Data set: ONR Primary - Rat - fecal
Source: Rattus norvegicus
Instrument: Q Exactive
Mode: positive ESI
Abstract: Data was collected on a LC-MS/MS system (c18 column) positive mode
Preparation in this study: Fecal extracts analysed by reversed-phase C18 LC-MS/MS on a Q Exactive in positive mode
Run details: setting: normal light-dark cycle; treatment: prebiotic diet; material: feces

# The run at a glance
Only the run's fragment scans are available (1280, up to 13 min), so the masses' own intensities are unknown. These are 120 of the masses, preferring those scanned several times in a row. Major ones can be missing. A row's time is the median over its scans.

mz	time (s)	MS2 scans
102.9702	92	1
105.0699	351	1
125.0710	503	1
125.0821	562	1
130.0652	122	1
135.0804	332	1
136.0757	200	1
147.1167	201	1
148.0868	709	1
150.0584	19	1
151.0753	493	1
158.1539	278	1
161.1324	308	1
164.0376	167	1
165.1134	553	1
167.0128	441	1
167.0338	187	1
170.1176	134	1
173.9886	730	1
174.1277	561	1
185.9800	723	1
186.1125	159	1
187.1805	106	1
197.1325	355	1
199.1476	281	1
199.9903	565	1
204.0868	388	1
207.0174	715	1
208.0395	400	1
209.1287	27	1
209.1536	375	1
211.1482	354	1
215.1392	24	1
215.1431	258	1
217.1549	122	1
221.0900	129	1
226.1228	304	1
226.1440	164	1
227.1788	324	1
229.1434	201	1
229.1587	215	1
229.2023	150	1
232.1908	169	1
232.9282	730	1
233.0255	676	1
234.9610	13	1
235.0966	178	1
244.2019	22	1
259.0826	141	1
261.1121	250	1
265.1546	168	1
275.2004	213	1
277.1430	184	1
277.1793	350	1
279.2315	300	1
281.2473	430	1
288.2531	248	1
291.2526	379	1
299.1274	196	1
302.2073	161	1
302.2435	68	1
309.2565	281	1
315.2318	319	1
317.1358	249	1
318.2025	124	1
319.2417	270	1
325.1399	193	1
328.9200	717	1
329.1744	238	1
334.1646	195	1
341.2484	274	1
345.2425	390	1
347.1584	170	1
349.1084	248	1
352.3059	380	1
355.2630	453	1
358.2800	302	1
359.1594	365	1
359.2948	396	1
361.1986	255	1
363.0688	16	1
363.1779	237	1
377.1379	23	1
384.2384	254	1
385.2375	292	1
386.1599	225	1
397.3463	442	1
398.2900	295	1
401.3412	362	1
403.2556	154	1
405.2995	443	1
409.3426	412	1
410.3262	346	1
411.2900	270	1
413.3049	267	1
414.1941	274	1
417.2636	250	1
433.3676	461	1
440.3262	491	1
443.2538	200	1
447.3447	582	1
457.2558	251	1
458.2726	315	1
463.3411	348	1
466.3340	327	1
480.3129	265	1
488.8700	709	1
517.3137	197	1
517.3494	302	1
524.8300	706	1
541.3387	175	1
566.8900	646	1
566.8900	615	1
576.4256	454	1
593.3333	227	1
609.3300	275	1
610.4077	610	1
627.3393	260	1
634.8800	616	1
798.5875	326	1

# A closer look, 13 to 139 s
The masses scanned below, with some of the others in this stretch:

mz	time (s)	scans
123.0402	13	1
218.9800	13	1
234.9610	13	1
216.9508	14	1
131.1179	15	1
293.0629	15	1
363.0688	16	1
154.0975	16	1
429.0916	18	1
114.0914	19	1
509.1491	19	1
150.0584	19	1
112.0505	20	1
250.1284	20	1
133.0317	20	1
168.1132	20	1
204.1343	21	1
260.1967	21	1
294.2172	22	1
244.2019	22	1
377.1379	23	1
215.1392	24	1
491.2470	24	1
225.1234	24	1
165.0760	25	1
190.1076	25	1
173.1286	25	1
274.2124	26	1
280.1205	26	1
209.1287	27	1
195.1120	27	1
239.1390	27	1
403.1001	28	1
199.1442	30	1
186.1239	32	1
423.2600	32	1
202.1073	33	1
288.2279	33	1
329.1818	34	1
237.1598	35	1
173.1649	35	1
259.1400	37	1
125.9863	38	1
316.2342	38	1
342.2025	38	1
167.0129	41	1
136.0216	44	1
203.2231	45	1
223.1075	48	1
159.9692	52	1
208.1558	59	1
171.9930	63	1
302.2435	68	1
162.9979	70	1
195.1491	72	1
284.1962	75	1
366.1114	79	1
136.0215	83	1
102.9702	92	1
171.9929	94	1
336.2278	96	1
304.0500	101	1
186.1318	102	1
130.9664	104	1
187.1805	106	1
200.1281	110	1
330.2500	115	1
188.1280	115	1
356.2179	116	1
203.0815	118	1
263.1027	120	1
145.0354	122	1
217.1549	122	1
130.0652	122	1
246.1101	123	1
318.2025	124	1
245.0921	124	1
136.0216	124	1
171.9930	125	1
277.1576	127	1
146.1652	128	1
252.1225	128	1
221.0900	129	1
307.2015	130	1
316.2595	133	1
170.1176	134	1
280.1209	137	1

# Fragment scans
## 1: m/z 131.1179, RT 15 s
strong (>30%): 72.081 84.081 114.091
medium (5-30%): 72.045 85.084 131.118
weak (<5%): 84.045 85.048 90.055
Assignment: Tentatively N-acetylputrescine, CC(=O)NCCCCN or a related isomer (C6H14N2O, [M+H]+). Class: Carboximidic acids and derivatives.
Possible structures for C6H14N2O [M+H]+ (probability):
  N-acetylputrescine, CC(=O)NCCCCN (0.43)
  other (0.57)
Annotated peaks:
  72.045 = C3H6NO+ (C3H9N lost)
  72.081 = C4H10N+ (C2H5NO lost)
  84.081 = C5H10N+ (CH5NO lost)
  114.091 = C6H12NO+ (NH3 lost)
  131.118 = precursor

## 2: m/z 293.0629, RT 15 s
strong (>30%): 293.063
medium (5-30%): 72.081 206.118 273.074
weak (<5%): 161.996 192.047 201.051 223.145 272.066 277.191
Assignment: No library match. Formula: undetermined. Low-mass fragments fit 72.081 C4H10N+.

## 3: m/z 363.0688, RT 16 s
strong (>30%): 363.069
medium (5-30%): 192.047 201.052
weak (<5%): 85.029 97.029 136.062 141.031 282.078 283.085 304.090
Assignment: Ion formula probably C12H20KO10+. This ion alone may not settle the call.

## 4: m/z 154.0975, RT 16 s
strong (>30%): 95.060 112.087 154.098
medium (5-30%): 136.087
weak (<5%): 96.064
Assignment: [M+H]+ of C7H11N3O, probably N-Acetylhistamine, CC(=O)NCCc1c[nH]cn1.
Possible structures for C7H11N3O [M+H]+ (probability):
  N-Acetylhistamine, CC(=O)NCCc1c[nH]cn1 (0.88)
  other (0.12)
Annotated peaks:
  95.060 = C5H7N2+ (piece *CCc1c[nH]cn1)
  112.087 = C5H10N3+ (C2H2O lost)
  136.087 = C7H10N3+ (H2O lost)
  154.098 = precursor

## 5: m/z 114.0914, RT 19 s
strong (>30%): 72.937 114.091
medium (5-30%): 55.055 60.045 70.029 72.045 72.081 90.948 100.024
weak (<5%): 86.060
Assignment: Appears at about the same time as scan 1, and the two masses fit one molecule, C6H14N2O, as [M+H]+ there and [M+H-NH3]+ here. That would make the ion C6H12NO+.
Annotated peaks:
  55.055 = C4H7+ (C2H5NO lost)
  60.045 = C2H6NO+ (C4H6 lost)
  70.029 = C3H4NO+ (C3H8 lost)
  72.045 = C3H6NO+ (C3H6 lost)
  72.081 = C4H10N+ (C2H2O lost)
  86.060 = C4H8NO+ (C2H4 lost)
  114.091 = precursor

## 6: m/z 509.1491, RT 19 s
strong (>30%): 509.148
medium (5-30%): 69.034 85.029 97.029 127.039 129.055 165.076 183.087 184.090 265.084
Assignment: Ion formula probably C18H30NaO15+. This scan alone may not settle the call.
Possible structures for C18H30O15 [M+Na]+ (probability):
  OCC1OC(CO)(OCC23OCC4OC(CO)(OCC(O2)C(O)C3O)C(O)C4O)C(O)C1O (0.10)
  OCC1OC(OC2C(CO)OC(OC3C4COC(O4)C(O)C3O)C(O)C2O)C(O)C(O)C1O (0.07)
  OCC1OC(CO)(OCC2OC(CO)(OCC3OC4(CO4)C(O)C3O)C(O)C2O)C(O)C1O (0.04)
  other (0.79)
Annotated peaks:
  69.034 = C4H5O+
  85.029 = C4H5O2+
  97.029 = C5H5O2+
  127.039 = C6H7O3+
  129.055 = C6H9O3+
  165.076 = C6H13O5+
  183.087 = C6H15O6+
  509.148 = precursor

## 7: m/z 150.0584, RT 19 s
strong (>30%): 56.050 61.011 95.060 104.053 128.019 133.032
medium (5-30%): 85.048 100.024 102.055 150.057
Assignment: Level 3: C5H11NO2S | [M+H]+ | Methionine or isomer | CSCCC(N)C(=O)O.
Annotated peaks:
  56.050 = C3H6N+ (C2H6O2S lost)
  61.011 = C2H5S+ (C3H7NO2 lost)
  102.055 = C4H8NO2+ (CH4S lost)
  104.053 = C4H10NS+ (CH2O2 lost)
  133.032 = C5H9O2S+ (NH3 lost)
  150.057 = precursor

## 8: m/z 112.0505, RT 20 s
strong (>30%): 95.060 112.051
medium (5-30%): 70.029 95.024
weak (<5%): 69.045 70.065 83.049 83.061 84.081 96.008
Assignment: Ion formula C4H6N3O+; adduct and structure open.

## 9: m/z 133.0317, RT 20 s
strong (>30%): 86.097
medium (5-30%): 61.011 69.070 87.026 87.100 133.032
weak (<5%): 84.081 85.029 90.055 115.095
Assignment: Appears at about the same time as scan 7, and the two masses fit one molecule, C5H11NO2S, as [M+H]+ there and [M+H-NH3]+ here. Going by this scan only: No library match. Formula: undetermined. Neutral losses: CH2O2 to 87.026. Low-mass fragments fit 69.070 C5H9+.

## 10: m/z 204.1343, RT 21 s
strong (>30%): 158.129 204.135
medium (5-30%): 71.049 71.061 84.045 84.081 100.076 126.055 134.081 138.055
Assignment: Likely formula C8H17N3O3 ([M+H]+, ion C8H18N3O3+).
Possible structures for C8H17N3O3 [M+H]+ (probability):
  CN=C(NC)NCCCC(O)C(=O)O (in silico) (0.15)
  other (0.85)
Annotated peaks:
  71.049 = C4H7O+ (C4H11N3O2 lost)
  71.061 = C3H7N2+ (C5H11NO3 lost)
  84.045 = C4H6NO+ (C4H12N2O2 lost)
  84.081 = C5H10N+ (C3H8N2O3 lost)
  100.076 = C5H10NO+ (C3H8N2O2 lost)
  126.055 = C6H8NO2+
  134.081 = C5H12NO3+ (C3H6N2 lost)
  158.129 = C7H16N3O+ (CH2O2 lost)
  204.135 = precursor

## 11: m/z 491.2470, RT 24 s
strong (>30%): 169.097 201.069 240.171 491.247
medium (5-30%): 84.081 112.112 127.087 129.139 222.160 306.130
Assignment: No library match. Tentative formulas, best first: C28H35N4O2S+ 0.15. Low-mass fragments fit 169.097 C8H13N2O2+, 129.139 C7H17N2+, 127.087 C6H11N2O+, 112.112 C7H14N+, 84.081 C5H10N+.

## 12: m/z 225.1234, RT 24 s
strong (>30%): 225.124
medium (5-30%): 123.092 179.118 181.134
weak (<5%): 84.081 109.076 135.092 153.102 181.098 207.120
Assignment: Ion formula C11H17N2O3+; adduct and structure open. This scan alone may not settle the call.
Annotated peaks:
  84.081 = C5H10N+ (C6H7NO3 lost)
  109.076 = C6H9N2+ (C5H8O3 lost)
  123.092 = C7H11N2+ (C4H6O3 lost)
  135.092 = C8H11N2+ (C3H6O3 lost)
  153.102 = C8H13N2O+ (C3H4O2 lost)
  179.118 = C10H15N2O+ (CH2O2 lost)
  181.098 = C9H13N2O2+ (C2H4O lost)
  181.134 = C10H17N2O+ (CO2 lost)
  225.124 = precursor

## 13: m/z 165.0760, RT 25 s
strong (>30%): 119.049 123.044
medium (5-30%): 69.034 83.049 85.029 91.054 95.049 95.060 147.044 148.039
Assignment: Likely formula C6H12O5 ([M+H]+, ion C6H13O5+). Some main peaks are unassigned, so the spectrum may be mixed.

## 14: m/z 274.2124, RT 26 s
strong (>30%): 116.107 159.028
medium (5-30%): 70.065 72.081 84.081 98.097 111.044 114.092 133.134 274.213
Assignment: Ion formula probably C13H28N3O3+.

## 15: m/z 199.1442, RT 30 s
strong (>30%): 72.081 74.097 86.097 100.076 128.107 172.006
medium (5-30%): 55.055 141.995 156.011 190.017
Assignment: Ion formula probably C10H19N2O2+.
Annotated peaks:
  55.055 = C4H7+ (C6H12N2O2 lost)
  72.081 = C4H10N+ (C6H9NO2 lost)
  74.097 = C4H12N+ (C6H7NO2 lost)
  86.097 = C5H12N+ (C5H7NO2 lost)
  100.076 = C5H10NO+ (C5H9NO lost)
  128.107 = C7H14NO+ (C3H5NO lost)

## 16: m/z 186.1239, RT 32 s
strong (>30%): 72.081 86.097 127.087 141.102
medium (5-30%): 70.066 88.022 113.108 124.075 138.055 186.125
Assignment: Ion formula probably C8H16N3O2+. Class: Carboxylic acids and derivatives.
Annotated peaks:
  70.066 = C4H8N+ (C4H8N2O2 lost)
  72.081 = C4H10N+ (C4H6N2O2 lost)
  86.097 = C5H12N+ (C3H4N2O2 lost)
  113.108 = C6H13N2+ (C2H3NO2 lost)
  124.075 = C7H10NO+ (CH6N2O lost)
  127.087 = C6H11N2O+ (C2H5NO lost)
  141.102 = C7H13N2O+ (CH3NO lost)
  186.125 = precursor

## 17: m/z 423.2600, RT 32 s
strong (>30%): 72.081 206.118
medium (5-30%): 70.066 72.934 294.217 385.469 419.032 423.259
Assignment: Ion formula probably C21H35N4O5+.
Annotated peaks:
  70.066 = C4H8N+
  72.081 = C4H10N+
  206.118 = C12H16NO2+
  294.217 = C16H28N3O2+ (C5H7NO3 lost)
  423.259 = precursor

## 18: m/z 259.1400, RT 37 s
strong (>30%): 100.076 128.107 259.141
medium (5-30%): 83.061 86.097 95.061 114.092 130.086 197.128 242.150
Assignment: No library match. Tentative formulas, best first: C10H19N4O4+ 0.76. If right, neutral C10H18N4O4, [M+H]+. If C10H19N4O4+: peaks explained: 130.086 C6H12NO2+, 128.107 C7H14NO+, 114.092 C6H12NO+, 100.076 C5H10NO+, 95.061 C5H7N2+, 86.097 C5H12N+, 83.061 C4H7N2+.

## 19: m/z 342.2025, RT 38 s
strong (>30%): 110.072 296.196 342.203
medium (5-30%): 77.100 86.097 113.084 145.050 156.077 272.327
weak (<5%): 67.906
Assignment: Likely formula C16H27N3O5 ([M+H]+, ion C16H28N3O5+). This scan alone may not settle the call.
Possible structures for C16H27N3O5 [M+H]+ (probability):
  O=C(CC(O)CCCCCCCO)NC(Cc1cnc[nH]1)C(=O)O (in silico) (0.13)
  other (0.87)
Annotated peaks:
  86.097 = C5H12N+
  110.072 = C5H8N3+
  145.050 = C6H9O4+ (C10H19N3O lost)
  156.077 = C6H10N3O2+ (C10H18O3 lost)
  296.196 = C15H26N3O3+ (CH2O2 lost)
  342.203 = precursor

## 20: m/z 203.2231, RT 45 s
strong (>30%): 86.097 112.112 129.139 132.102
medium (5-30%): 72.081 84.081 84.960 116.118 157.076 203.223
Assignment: Ion formula probably C10H27N4+. The call may need more than this one scan.
Annotated peaks:
  72.081 = C4H10N+ (C6H17N3 lost)
  84.081 = C5H10N+
  86.097 = C5H12N+ (C5H15N3 lost)
  116.118 = C5H14N3+ (C5H13N lost)
  129.139 = C7H17N2+ (C3H10N2 lost)
  203.223 = precursor

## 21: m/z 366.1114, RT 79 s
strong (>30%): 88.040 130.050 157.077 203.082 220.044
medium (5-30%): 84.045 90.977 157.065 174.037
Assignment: Ion formula probably C16H20N3O5S+.
Possible structures for C16H19N3O5S [M+H]+ (probability):
  CC(=O)NC(CSC(c1c[nH]c2ccccc12)C(N)C(=O)O)C(=O)O (in silico) (0.17)
  other (0.83)
Annotated peaks:
  84.045 = C4H6NO+
  88.040 = C3H6NO2+
  130.050 = C5H8NO3+
  157.065 = C11H9O+
  157.077 = C10H9N2+
  174.037 = C10H8NS+ (C6H12N2O5 lost)
  203.082 = C11H11N2O2+ (C5H9NO3S lost)
  220.044 = C11H10NO2S+ (C5H10N2O3 lost)

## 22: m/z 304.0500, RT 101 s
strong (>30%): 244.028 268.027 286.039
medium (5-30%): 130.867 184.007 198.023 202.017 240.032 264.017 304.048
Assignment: Likely formula C11H13NO7S ([M+H]+, ion C11H14NO7S+).
Annotated peaks:
  184.007 = C7H6NO3S+ (C4H8O4 lost)
  202.017 = C7H8NO4S+ (C4H6O3 lost)
  240.032 = C10H10NO4S+ (CH2O2 + H2O lost)
  244.028 = C9H10NO5S+ (C2H4O2 lost)
  264.017 = C8H10NO7S+ (C3H4 lost)
  268.027 = C11H10NO5S+ (2 H2O lost)
  286.039 = C11H12NO6S+ (H2O lost)
  304.048 = precursor

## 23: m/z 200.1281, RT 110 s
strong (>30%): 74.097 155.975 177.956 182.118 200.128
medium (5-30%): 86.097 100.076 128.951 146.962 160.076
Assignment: Ion formula C10H18NO3+; adduct and structure open.
Annotated peaks:
  74.097 = C4H12N+ (C6H6O3 lost)
  86.097 = C5H12N+ (C5H6O3 lost)
  100.076 = C5H10NO+ (C5H8O2 lost)
  182.118 = C10H16NO2+ (H2O lost)
  200.128 = precursor

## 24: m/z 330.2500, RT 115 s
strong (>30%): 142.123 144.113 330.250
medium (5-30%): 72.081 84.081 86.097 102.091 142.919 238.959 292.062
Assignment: Ion formula probably C15H32N5O3+.
Annotated peaks:
  72.081 = C4H10N+
  84.081 = C5H10N+
  86.097 = C5H12N+
  102.091 = C5H12NO+
  142.123 = C8H16NO+ (C7H16N4O2 lost)
  144.113 = C6H14N3O+ (C9H18N2O2 lost)
  330.250 = precursor

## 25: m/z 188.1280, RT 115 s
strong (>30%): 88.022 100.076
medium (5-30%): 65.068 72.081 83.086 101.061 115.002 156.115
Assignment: Likely formula C9H17NO3 ([M+H]+, ion C9H18NO3+).
Annotated peaks:
  72.081 = C4H10N+ (C5H8O3 lost)
  83.086 = C6H11+ (C3H7NO3 lost)
  100.076 = C5H10NO+ (C4H8O2 lost)
  101.061 = C5H9O2+ (C4H9NO lost)

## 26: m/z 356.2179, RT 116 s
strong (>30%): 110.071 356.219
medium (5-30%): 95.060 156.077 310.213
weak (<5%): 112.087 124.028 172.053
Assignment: Likely formula C17H29N3O5 ([M+H]+, ion C17H30N3O5+). This scan alone may not settle the call.
Annotated peaks:
  95.060 = C5H7N2+
  110.071 = C5H8N3+
  112.087 = C5H10N3+
  156.077 = C6H10N3O2+
  310.213 = C16H28N3O3+ (CH2O2 lost)
  356.219 = precursor

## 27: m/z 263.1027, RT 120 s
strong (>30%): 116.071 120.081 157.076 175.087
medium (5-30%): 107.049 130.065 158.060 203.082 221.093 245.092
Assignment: Ion formula C13H15N2O4+; adduct and structure open.
Possible structures for C13H14N2O4 [M+H]+ (probability):
  CC(=O)N1C(C(=O)O)CC2(O)c3ccccc3NC12 (0.16)
  other (0.84)
Annotated peaks:
  107.049 = C7H7O+ (C6H8N2O3 lost)
  116.071 = C5H10NO2+ (C8H5NO2 lost)
  120.081 = C8H10N+ (C5H5NO4 lost)
  130.065 = C9H8N+ (C4H7NO4 lost)
  157.076 = C10H9N2+ (C3H6O4 lost)
  158.060 = C10H8NO+ (C3H7NO3 lost)
  175.087 = C10H11N2O+ (C3H4O3 lost)
  203.082 = C11H11N2O2+ (C2H4O2 lost)
  221.093 = C11H13N2O3+ (C2H2O lost)
  245.092 = C13H13N2O3+ (H2O lost)

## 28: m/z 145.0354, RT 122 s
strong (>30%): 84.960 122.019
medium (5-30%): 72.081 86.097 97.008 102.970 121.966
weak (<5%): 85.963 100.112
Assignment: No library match. Formula: undetermined.

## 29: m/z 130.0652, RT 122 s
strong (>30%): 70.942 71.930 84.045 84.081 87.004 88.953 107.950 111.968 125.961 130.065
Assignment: Ion formula probably C9H8N+. Possibly formed in the source. Some main peaks are unassigned, so the spectrum may be mixed.

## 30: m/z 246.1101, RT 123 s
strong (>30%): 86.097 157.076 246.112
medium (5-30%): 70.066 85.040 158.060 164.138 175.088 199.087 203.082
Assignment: Ion formula probably C12H17NNaO3+.
Annotated peaks:
  70.066 = C4H8N+ (C8H9NaO3 lost)
  86.097 = C5H12N+ (C7H5NaO3 lost)
  158.060 = C10H8NO+
  246.112 = precursor

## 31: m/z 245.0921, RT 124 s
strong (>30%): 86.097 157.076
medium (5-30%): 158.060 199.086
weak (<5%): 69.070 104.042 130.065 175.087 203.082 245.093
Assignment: Ion formula C13H13N2O3+; adduct and structure open.

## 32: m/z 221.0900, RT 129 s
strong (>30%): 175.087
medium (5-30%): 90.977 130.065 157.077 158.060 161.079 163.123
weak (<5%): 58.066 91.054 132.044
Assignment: Likely formula C11H12N2O3 ([M+H]+, ion C11H13N2O3+). Class: Carboxylic acids and derivatives.
Possible structures (probability):
  Oxindolylalanine, NC(CC1C(=O)Nc2ccccc21)C(=O)O as [M+H]+ (0.10)
  2-hydroxy-tryptophan, NC(Cc1c(O)[nH]c2ccccc12)C(=O)O as [M+H]+ (0.06)
  NC(Cc1cccc(CC(=O)NO)c1)C(=O)O as [M+H-H2O]+ (0.03)
  other (0.81)
Annotated peaks:
  130.065 = C9H8N+ (C2H5NO3 lost)
  157.077 = C10H9N2+ (CH2O2 + H2O lost)
  158.060 = C10H8NO+ (CH5NO2 lost)
  175.087 = C10H11N2O+ (CH2O2 lost)

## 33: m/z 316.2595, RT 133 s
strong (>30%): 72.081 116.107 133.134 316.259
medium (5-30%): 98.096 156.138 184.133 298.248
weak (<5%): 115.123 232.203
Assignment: Likely formula C16H33N3O3 ([M+H]+, ion C16H34N3O3+). Class: Carboxylic acids and derivatives. This scan alone may not settle the call.
Annotated peaks:
  72.081 = C4H10N+
  98.096 = C6H12N+
  115.123 = C6H15N2+
  116.107 = C6H14NO+
  133.134 = C6H17N2O+ (C10H17NO2 lost)
  156.138 = C9H18NO+ (C7H16N2O2 lost)
  184.133 = C10H18NO2+ (C6H16N2O lost)
  298.248 = C16H32N3O2+ (H2O lost)
  316.259 = precursor

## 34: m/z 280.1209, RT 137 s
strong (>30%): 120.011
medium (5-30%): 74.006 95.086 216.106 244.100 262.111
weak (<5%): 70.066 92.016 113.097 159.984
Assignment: Likely formula C11H21NO5S ([M+H]+, ion C11H22NO5S+). Class: Carboxylic acids and derivatives.
Possible structures for C11H21NO5S [M+H]+ (probability):
  CCCCCC(O)C(SCC(N)C(=O)O)C(=O)O (in silico) (0.15)
  other (0.85)
Annotated peaks:
  74.006 = C2H4NS+
  95.086 = C7H11+ (C4H11NO5S lost)
  120.011 = C3H6NO2S+ (C8H16O3 lost)
  216.106 = C10H18NO2S+ (CH2O2 + H2O lost)
  244.100 = C11H18NO3S+ (2 H2O lost)
  262.111 = C11H20NO4S+ (H2O lost)

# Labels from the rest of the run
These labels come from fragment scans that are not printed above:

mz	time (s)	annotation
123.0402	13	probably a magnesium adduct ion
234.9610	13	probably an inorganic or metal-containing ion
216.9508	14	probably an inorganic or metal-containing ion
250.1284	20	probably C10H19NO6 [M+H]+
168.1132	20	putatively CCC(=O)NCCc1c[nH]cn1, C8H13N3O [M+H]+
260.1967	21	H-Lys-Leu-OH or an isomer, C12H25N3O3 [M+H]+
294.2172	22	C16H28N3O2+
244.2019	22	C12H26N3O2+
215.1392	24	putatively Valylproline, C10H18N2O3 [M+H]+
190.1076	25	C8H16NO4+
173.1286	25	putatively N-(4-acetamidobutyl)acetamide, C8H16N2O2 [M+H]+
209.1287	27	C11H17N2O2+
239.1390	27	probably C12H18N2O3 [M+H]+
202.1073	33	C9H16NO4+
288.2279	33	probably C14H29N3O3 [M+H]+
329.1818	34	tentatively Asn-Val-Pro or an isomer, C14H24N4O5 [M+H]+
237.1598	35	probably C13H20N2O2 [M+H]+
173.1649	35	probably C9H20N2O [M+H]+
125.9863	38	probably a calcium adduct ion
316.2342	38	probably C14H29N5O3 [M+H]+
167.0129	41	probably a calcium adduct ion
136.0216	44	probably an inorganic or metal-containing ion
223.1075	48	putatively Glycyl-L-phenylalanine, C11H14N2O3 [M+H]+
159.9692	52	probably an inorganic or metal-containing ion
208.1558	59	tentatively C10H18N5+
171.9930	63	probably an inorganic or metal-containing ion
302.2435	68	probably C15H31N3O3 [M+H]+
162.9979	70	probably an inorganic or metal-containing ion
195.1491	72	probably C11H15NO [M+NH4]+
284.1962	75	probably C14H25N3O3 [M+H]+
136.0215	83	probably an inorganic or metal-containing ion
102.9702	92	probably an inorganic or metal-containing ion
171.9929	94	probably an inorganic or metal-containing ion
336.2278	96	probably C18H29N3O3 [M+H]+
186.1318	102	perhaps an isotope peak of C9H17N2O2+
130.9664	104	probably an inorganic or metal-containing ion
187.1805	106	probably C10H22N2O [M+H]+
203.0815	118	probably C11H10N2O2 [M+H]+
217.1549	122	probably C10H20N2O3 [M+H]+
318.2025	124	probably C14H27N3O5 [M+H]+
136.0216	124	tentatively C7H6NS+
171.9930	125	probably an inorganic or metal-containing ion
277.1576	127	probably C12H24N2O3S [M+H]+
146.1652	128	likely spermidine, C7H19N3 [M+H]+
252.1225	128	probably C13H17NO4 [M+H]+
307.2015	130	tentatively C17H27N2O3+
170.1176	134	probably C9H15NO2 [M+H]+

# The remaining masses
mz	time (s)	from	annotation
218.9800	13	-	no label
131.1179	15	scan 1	tentatively N-acetylputrescine or an isomer, C6H14N2O [M+H]+
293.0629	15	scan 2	no label
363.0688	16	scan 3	tentatively C12H20KO10+
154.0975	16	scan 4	likely N-Acetylhistamine, C7H11N3O [M+H]+
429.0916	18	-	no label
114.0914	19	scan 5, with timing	probably [M+H-NH3]+ of the molecule that gives 131.1179 (tentatively N-acetylputrescine or an isomer)
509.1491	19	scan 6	tentatively C18H30NaO15+
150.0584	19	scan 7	tentatively Methionine or an isomer, C5H11NO2S [M+H]+
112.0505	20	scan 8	probably C4H6N3O+
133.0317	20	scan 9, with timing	probably [M+H-NH3]+ of the molecule that gives 150.0584 (tentatively Methionine or an isomer)
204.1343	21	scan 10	probably C8H17N3O3 [M+H]+
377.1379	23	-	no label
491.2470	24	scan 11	no label
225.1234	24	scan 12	probably C11H17N2O3+
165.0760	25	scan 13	probably C6H12O5 [M+H]+ (the spectrum may be mixed)
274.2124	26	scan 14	tentatively C13H28N3O3+
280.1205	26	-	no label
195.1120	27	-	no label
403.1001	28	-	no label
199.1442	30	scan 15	tentatively C10H19N2O2+
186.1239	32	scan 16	tentatively C8H16N3O2+
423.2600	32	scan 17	tentatively C21H35N4O5+
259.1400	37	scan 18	no label
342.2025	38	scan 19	probably C16H27N3O5 [M+H]+
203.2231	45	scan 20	tentatively C10H27N4+
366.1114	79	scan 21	tentatively C16H20N3O5S+
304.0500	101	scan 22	probably C11H13NO7S [M+H]+
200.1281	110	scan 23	C10H18NO3+
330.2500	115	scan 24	tentatively C15H32N5O3+
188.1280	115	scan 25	probably C9H17NO3 [M+H]+
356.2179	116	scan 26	probably C17H29N3O5 [M+H]+
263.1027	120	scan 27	C13H15N2O4+
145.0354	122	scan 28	no label
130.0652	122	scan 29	tentatively C9H8N+ (the spectrum may be mixed)
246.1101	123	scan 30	tentatively C12H17NNaO3+
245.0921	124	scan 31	probably C13H13N2O3+
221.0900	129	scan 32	probably C11H12N2O3 [M+H]+
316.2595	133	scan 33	probably C16H33N3O3 [M+H]+
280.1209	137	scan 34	probably C11H21NO5S [M+H]+

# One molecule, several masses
- At 15 s, 2 masses probably come from one molecule, tentatively N-acetylputrescine or an isomer (C6H14N2O): 131.1179 [M+H]+ and 114.0914 [M+H-NH3]+.
- At 19 s, 2 masses probably come from one molecule, tentatively Methionine or an isomer (C5H11NO2S): 150.0584 [M+H]+ and 133.0317 [M+H-NH3]+.